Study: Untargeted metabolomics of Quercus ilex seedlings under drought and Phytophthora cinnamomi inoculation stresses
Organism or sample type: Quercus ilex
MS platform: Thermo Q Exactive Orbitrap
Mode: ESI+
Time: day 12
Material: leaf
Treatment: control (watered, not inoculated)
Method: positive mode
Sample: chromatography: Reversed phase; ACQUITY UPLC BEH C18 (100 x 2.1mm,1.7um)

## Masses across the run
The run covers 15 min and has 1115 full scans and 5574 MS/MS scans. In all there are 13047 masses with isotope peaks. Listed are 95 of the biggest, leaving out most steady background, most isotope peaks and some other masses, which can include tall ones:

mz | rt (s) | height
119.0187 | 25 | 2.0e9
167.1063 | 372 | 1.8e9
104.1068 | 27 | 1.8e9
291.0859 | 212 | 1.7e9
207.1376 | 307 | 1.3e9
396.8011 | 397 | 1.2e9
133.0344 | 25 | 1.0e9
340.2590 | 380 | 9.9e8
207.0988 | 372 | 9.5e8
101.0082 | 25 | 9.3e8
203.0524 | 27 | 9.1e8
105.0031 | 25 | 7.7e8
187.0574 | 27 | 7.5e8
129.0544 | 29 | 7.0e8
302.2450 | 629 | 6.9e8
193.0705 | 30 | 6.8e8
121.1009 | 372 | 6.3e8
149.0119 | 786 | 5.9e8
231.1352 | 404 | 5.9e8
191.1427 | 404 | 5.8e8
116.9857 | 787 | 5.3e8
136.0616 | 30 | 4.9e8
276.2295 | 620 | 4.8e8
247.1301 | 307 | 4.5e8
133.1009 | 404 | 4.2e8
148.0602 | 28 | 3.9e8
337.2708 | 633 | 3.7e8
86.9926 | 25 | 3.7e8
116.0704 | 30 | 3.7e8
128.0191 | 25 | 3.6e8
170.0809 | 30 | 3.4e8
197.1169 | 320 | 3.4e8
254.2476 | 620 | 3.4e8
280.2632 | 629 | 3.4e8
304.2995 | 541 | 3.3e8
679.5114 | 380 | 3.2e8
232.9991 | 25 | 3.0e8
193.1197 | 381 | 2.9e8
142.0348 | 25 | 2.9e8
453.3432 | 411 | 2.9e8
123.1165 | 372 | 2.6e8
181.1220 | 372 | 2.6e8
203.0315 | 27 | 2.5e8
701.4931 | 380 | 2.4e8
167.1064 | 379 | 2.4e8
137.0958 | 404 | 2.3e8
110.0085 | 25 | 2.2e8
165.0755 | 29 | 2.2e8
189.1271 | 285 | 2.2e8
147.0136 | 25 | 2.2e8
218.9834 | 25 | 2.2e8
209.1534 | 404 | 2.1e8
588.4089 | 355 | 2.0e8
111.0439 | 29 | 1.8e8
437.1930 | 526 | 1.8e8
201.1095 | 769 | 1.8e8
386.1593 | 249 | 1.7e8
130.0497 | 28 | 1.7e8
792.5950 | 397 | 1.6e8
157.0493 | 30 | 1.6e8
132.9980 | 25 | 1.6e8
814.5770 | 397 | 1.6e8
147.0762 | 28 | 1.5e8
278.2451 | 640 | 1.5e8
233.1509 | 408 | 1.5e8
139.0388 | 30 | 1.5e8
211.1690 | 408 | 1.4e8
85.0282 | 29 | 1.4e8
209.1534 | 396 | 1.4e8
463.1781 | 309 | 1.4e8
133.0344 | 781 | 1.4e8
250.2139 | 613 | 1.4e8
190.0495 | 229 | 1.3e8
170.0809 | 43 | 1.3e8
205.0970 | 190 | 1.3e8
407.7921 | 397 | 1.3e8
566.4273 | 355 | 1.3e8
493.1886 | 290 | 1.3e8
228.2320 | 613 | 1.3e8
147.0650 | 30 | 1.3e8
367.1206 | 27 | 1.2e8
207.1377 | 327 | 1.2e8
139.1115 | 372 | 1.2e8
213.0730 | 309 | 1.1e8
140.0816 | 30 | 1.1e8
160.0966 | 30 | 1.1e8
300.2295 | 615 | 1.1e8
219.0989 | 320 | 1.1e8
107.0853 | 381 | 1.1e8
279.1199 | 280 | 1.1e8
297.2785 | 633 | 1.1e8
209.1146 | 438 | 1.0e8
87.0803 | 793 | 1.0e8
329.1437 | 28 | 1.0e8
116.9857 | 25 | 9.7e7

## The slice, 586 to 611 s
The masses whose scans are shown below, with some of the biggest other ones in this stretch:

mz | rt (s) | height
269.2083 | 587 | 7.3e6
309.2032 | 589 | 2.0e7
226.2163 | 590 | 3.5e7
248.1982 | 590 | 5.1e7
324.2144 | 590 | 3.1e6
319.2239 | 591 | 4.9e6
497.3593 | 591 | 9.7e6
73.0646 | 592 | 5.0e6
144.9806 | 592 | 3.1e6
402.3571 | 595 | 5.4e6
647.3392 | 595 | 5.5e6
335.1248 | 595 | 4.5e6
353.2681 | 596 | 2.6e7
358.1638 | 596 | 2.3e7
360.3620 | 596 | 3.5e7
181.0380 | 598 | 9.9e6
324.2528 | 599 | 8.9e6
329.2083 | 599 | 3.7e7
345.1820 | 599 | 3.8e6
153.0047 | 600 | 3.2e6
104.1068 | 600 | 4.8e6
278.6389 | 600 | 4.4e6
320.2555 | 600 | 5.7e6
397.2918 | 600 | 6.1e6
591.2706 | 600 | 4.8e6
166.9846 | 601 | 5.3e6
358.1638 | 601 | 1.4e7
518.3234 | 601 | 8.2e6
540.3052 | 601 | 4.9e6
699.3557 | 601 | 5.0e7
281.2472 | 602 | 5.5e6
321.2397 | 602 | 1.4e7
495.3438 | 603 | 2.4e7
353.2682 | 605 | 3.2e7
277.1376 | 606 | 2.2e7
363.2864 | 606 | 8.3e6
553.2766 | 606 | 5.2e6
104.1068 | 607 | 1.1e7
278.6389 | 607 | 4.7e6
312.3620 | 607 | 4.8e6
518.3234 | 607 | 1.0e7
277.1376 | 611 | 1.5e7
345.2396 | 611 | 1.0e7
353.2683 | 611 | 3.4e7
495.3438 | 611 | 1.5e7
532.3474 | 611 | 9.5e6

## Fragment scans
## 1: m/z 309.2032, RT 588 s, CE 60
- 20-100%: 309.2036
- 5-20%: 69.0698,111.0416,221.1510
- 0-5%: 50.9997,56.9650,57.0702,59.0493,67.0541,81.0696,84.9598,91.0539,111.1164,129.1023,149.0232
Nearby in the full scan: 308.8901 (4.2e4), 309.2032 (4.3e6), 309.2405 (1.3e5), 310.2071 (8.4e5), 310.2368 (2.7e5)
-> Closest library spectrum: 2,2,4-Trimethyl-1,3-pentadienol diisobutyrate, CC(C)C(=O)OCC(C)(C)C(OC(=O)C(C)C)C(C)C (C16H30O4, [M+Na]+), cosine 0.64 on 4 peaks; too weak to name it. Tentative formulas, best first: C16H30NaO4+, score 0.18. Fragments with one fitting formula: 129.1023 C6H13N2O+, 111.1164 C8H15+, 91.0539 C7H7+, 81.0696 C6H9+, 69.0698 C5H9+, 67.0541 C5H7+, 59.0493 C3H7O+, 57.0702 C4H9+.

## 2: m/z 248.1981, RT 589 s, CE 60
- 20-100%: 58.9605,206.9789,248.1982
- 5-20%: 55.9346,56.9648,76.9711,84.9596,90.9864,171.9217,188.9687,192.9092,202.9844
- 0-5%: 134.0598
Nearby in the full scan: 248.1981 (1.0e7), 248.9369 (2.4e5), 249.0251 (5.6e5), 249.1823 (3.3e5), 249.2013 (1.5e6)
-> Ion formula C14H27NNaO+; adduct and structure open. Another ion of the same compound would help confirm this. Much of the strong signal is not assigned to this ion.

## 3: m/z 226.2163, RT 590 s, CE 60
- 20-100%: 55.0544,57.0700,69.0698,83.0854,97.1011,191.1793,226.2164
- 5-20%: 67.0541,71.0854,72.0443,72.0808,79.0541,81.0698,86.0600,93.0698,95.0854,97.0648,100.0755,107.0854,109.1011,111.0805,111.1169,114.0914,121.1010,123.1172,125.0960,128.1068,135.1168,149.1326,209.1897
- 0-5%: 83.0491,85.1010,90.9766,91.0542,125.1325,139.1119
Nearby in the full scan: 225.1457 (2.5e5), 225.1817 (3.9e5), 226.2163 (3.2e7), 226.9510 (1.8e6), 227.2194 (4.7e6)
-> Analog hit: FA 18:1 amide | [M+H]+ | delta -56.0626 | -C4H8. Ion C14H28NO+, neutral C14H27NO. Probably C4H8 fewer (shorter chain); the site is not known.
Annotated peaks: 226.2164: C14H28NO+ precursor; 209.1897: C14H25O+; 191.1793: C14H23+; 149.1326: C11H17+; 139.1119: C9H15O+; 128.1068: C7H14NO+; 125.1325: C9H17+; 125.0960: C8H13O+; 123.1172: C9H15+; 121.1010: C9H13+; 114.0914: C6H12NO+; 111.1169: C8H15+; 111.0805: C7H11O+; 109.1011: C8H13+; 107.0854: C8H11+; 100.0755: C5H10NO+; 97.1011: C7H13+; 97.0648: C6H9O+; 95.0854: C7H11+; 93.0698: C7H9+; 86.0600: C4H8NO+; 85.1010: C6H13+; 83.0854: C6H11+; 83.0491: C5H7O+; 81.0698: C6H9+; 79.0541: C6H7+; 72.0808: C4H10N+; 72.0443: C3H6NO+; 71.0854: C5H11+; 69.0698: C5H9+; 67.0541: C5H7+; 57.0700: C4H9+; 55.0544: C4H7+

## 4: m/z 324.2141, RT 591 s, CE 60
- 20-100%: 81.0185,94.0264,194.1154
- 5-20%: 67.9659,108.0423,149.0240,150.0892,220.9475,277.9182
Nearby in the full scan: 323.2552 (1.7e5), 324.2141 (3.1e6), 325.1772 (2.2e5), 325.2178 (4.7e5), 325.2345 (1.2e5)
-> Tentative formulas, best first: C16H31NNaO4+, score 0.18.

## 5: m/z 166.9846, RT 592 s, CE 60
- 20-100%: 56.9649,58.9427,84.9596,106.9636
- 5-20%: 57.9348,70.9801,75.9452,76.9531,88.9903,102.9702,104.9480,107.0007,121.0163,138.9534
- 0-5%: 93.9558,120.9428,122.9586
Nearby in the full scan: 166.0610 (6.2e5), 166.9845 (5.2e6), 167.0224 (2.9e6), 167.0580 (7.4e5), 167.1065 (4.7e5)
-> Likely inorganic or metal-containing ion.

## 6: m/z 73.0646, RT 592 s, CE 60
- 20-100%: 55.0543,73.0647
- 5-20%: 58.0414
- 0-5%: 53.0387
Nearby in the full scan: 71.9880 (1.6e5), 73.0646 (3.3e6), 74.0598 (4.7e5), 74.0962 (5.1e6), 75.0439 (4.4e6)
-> Ion C4H9O+, likely [M+H]+ of C4H8O; structure open.
Annotated peaks: 73.0647: C4H9O+ precursor; 55.0543: C4H7+
Chance of each structure for C4H8O [M+H]+: Butanone, CCC(C)=O 0.29; 2-methylpropanal, CC(C)C=O 0.11; not listed 0.60

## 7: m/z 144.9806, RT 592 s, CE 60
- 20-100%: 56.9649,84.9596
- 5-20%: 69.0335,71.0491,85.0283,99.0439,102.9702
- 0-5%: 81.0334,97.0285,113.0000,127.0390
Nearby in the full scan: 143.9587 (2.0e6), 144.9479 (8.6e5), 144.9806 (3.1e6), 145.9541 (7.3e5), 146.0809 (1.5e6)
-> Likely inorganic or metal-containing ion. A better scan would help confirm this.

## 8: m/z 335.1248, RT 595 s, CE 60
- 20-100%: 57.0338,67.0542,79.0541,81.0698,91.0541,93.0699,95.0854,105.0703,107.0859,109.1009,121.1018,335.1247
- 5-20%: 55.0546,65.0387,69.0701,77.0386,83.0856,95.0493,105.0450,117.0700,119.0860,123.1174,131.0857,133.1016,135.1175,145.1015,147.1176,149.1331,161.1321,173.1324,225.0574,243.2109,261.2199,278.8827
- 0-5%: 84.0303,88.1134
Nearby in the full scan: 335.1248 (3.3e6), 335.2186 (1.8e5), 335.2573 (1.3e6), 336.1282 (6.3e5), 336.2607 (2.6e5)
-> Likely Benzyl butyl phthalate, CCCCOC(=O)c1ccccc1C(=O)OCc1ccccc1 or a close isomer (C19H20O4, [M+Na]+). A better scan would help confirm this.
Annotated peaks: 335.1247: C19H20NaO4+ precursor; 173.1324: C13H17+; 161.1321: C12H17+; 149.1331: C11H17+; 147.1176: C11H15+; 145.1015: C11H13+; 135.1175: C10H15+; 133.1016: C10H13+; 131.0857: C10H11+; 123.1174: C9H15+; 121.1018: C9H13+; 119.0860: C9H11+; 117.0700: C9H9+; 109.1009: C8H13+; 107.0859: C8H11+; 105.0703: C8H9+; 95.0854: C7H11+; 95.0493: C6H7O+; 93.0699: C7H9+; 91.0541: C7H7+; 83.0856: C6H11+; 81.0698: C6H9+; 79.0541: C6H7+; 77.0386: C6H5+; 69.0701: C5H9+; 67.0542: C5H7+; 65.0387: C5H5+; 57.0338: C3H5O+; 55.0546: C4H7+

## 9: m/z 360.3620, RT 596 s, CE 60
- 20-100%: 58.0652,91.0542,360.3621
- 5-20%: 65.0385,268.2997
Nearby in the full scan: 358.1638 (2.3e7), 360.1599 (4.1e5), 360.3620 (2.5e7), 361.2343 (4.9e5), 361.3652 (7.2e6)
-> Ion formula C25H46N+; adduct and structure open. Likely class: Benzene and substituted derivatives.
Annotated peaks: 360.3621: C25H46N+ precursor; 268.2997: C18H38N+; 91.0542: C7H7+; 65.0385: C5H5+; 58.0652: C3H8N+

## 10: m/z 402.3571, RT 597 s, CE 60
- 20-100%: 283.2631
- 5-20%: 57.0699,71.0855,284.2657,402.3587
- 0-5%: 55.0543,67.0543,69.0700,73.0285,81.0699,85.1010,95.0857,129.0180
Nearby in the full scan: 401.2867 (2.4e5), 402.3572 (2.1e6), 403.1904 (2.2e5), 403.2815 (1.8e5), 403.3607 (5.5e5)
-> Ion formula C23H48NO4+; adduct and structure open.
Annotated peaks: 402.3587: C23H48NO4+ precursor; 283.2631: C18H35O2+; 81.0699: C6H9+; 73.0285: C3H5O2+; 71.0855: C5H11+; 69.0700: C5H9+; 57.0699: C4H9+

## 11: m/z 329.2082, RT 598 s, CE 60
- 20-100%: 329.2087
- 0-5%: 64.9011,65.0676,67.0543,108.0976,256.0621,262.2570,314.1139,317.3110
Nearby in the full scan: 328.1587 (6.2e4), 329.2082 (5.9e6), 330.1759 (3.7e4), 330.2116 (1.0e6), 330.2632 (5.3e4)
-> Ion formula C19H30NaO3+; adduct and structure open. Another ion of the same compound would help confirm this.

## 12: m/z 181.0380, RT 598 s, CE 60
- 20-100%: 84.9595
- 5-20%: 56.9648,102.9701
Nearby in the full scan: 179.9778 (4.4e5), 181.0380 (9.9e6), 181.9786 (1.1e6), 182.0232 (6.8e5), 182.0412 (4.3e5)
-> Likely inorganic or metal-containing ion.

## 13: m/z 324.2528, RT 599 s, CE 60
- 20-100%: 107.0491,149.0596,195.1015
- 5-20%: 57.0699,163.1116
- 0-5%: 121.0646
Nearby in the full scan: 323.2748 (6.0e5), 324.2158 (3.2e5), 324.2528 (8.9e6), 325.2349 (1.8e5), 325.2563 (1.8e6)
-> Comes out with scan 11, and the two masses fit one molecule, C19H30O3, as [M+Na]+ there and [M+NH4]+ here. Tentatively ethyl 3-(3,5-ditert-butyl-4-hydroxyphenyl)propanoate, CCOC(=O)CCc1cc(C(C)(C)C)c(O)c(C(C)(C)C)c1 (C19H30O3, [M+NH4]+).
Annotated peaks: 195.1015: C11H15O3+; 163.1116: C11H15O+; 149.0596: C9H9O2+; 107.0491: C7H7O+; 57.0699: C4H9+
Chance of each structure for C19H30O3 [M+NH4]+: ethyl 3-(3,5-ditert-butyl-4-hydroxyphenyl)propanoate, CCOC(=O)CCc1cc(C(C)(C)C)c(O)c(C(C)(C)C)c1 0.64; ethyl 3-[3,5-di(butan-2-yl)-4-hydroxyphenyl]propanoate, CCOC(=O)CCc1cc(C(C)CC)c(O)c(C(C)CC)c1 0.08; not listed 0.28

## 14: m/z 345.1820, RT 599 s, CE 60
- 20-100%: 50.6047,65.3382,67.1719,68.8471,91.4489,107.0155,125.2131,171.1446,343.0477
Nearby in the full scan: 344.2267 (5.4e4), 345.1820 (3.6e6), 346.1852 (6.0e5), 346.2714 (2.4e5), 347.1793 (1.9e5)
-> Elutes with scan 13, and the two masses fit one molecule, C19H30O3, as [M+NH4]+ there and [M+K]+ here. That would make the ion C19H30KO3+.

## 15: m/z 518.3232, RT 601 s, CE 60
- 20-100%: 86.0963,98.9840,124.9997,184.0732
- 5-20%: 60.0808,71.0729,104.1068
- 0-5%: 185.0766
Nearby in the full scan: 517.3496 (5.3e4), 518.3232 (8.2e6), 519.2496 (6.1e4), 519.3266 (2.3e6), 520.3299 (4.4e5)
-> Fragments are those of a lysophosphatidylcholine. Mass fits LPC 18:3, C26H48NO7P, as [M+H]+.
Annotated peaks: 184.0732: C5H15NO4P+; 124.9997: C2H6O4P+; 104.1068: C5H14NO+; 98.9840: H4O4P+; 86.0963: C5H12N+; 60.0808: C3H10N+

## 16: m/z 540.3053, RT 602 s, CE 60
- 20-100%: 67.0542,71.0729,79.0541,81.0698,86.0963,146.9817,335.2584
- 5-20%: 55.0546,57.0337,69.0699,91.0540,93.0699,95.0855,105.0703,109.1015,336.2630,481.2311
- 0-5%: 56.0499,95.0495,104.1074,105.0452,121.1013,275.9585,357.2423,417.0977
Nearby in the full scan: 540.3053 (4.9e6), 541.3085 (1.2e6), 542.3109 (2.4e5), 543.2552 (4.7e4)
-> Comes out with scan 15, and the two masses fit one molecule, C26H48NO7P, as [M+H]+ there and [M+Na]+ here. Likely the lipid LPC 18:3 (C26H48NO7P, [M+Na]+). Another ion of the same compound would help confirm this.
Annotated peaks: 481.2311: C23H39NaO7P+; 357.2423: C23H33O3+; 335.2584: C21H35O3+; 146.9817: C2H5NaO4P+; 109.1015: C8H13+; 105.0703: C8H9+; 104.1074: C5H14NO+; 95.0855: C7H11+; 93.0699: C7H9+; 91.0540: C7H7+; 86.0963: C5H12N+; 81.0698: C6H9+; 79.0541: C6H7+; 69.0699: C5H9+; 67.0542: C5H7+; 57.0337: C3H5O+; 55.0546: C4H7+

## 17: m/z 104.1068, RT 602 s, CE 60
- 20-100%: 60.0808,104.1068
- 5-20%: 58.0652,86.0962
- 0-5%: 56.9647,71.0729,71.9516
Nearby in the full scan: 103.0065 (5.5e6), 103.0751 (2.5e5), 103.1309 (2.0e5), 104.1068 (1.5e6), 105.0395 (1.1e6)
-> Ion formula C5H14NO+; adduct and structure open. Likely class: Organonitrogen compounds. Possibly formed in the source.
Annotated peaks: 104.1068: C5H14NO+ precursor; 86.0962: C5H12N+; 60.0808: C3H10N+; 58.0652: C3H8N+

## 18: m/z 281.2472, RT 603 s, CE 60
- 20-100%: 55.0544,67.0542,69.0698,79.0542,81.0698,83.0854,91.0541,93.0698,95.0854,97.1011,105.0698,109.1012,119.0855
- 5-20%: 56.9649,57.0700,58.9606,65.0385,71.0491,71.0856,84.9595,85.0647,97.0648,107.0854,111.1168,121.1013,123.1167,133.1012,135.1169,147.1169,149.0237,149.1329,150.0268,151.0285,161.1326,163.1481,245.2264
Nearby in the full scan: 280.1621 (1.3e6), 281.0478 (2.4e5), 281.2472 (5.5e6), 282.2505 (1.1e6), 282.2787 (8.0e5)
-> Lipid FA 18:2 (C18H32O2, [M+H]+), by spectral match. (fatty acid).
Annotated peaks: 149.1329: C11H17+; 147.1169: C11H15+; 135.1169: C10H15+; 133.1012: C10H13+; 123.1167: C9H15+; 121.1013: C9H13+; 119.0855: C9H11+; 111.1168: C8H15+; 109.1012: C8H13+; 107.0854: C8H11+; 105.0698: C8H9+; 97.1011: C7H13+; 97.0648: C6H9O+; 95.0854: C7H11+; 93.0698: C7H9+; 91.0541: C7H7+; 85.0647: C5H9O+; 83.0854: C6H11+; 81.0698: C6H9+; 79.0542: C6H7+; 71.0856: C5H11+; 71.0491: C4H7O+; 69.0698: C5H9+; 67.0542: C5H7+; 65.0385: C5H5+; 57.0700: C4H9+; 55.0544: C4H7+

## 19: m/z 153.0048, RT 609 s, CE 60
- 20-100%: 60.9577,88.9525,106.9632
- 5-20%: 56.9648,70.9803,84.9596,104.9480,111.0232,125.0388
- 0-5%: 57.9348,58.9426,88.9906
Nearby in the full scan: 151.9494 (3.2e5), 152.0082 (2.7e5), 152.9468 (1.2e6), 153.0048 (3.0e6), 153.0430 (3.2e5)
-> Likely inorganic or metal-containing ion.

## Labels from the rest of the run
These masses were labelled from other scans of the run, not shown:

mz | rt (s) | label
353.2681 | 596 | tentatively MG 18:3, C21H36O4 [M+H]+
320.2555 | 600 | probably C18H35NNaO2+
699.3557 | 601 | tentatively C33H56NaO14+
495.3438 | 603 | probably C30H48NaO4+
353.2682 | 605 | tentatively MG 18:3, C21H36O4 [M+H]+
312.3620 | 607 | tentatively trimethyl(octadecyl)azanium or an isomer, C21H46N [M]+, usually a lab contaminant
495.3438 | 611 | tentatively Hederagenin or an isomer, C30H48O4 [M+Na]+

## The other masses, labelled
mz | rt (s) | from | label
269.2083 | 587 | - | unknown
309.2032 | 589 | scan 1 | unknown
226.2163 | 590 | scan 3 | probably C14H27NO [M+H]+
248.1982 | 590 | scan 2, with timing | probably [M+Na]+ of the molecule that gives 226.2163 (C14H27NO)
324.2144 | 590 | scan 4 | unknown
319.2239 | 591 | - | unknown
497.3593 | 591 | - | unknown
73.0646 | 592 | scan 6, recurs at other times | probably C4H8O [M+H]+ (perhaps background, or a peak's tail)
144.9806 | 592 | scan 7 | probably an inorganic or metal-containing ion
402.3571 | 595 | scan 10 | C23H48NO4+
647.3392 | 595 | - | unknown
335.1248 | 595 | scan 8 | likely Benzyl butyl phthalate or an isomer, C19H20O4 [M+Na]+, usually a lab contaminant
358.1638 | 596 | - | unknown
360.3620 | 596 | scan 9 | C25H46N+
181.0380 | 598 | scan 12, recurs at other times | probably an inorganic or metal-containing ion (perhaps background, or a peak's tail)
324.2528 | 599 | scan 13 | tentatively ethyl 3-(3,5-ditert-butyl-4-hydroxyphenyl)propanoate, C19H30O3 [M+NH4]+, usually a lab contaminant
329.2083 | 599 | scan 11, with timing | probably [M+Na]+ of the molecule that gives 324.2528 (C19H30O3), usually a lab contaminant
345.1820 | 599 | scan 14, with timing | probably [M+K]+ of the molecule that gives 324.2528 (C19H30O3), usually a lab contaminant
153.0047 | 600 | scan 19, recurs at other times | probably an inorganic or metal-containing ion (perhaps background, or a peak's tail)
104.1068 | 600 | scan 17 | C5H14NO+
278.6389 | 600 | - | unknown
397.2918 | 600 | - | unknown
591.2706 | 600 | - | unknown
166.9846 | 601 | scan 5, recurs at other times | probably an inorganic or metal-containing ion (perhaps background, or a peak's tail)
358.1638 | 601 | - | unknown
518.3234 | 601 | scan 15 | LPC 18:3, C26H48NO7P [M+H]+
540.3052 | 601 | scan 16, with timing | probably [M+Na]+ of the molecule that gives 518.3234 (LPC 18:3)
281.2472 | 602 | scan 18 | putatively FA 18:2, C18H32O2 [M+H]+
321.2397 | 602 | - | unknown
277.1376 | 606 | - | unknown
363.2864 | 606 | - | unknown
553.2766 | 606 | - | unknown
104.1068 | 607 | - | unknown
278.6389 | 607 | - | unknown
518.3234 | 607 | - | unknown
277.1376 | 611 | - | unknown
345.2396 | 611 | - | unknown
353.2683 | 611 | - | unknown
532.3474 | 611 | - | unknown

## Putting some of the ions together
- At 590 s, 2 masses probably come from one molecule, C14H27NO: 226.2163 [M+H]+ and 248.1982 [M+Na]+.
- At 599 s, 3 masses probably come from one molecule, tentatively ethyl 3-(3,5-ditert-butyl-4-hydroxyphenyl)propanoate (C19H30O3), usually a lab contaminant: 324.2528 [M+NH4]+, 329.2083 [M+Na]+ and 345.1820 [M+K]+.
- At 601 s, 2 masses probably come from one molecule, LPC 18:3 (C26H48NO7P): 518.3234 [M+H]+ and 540.3052 [M+Na]+.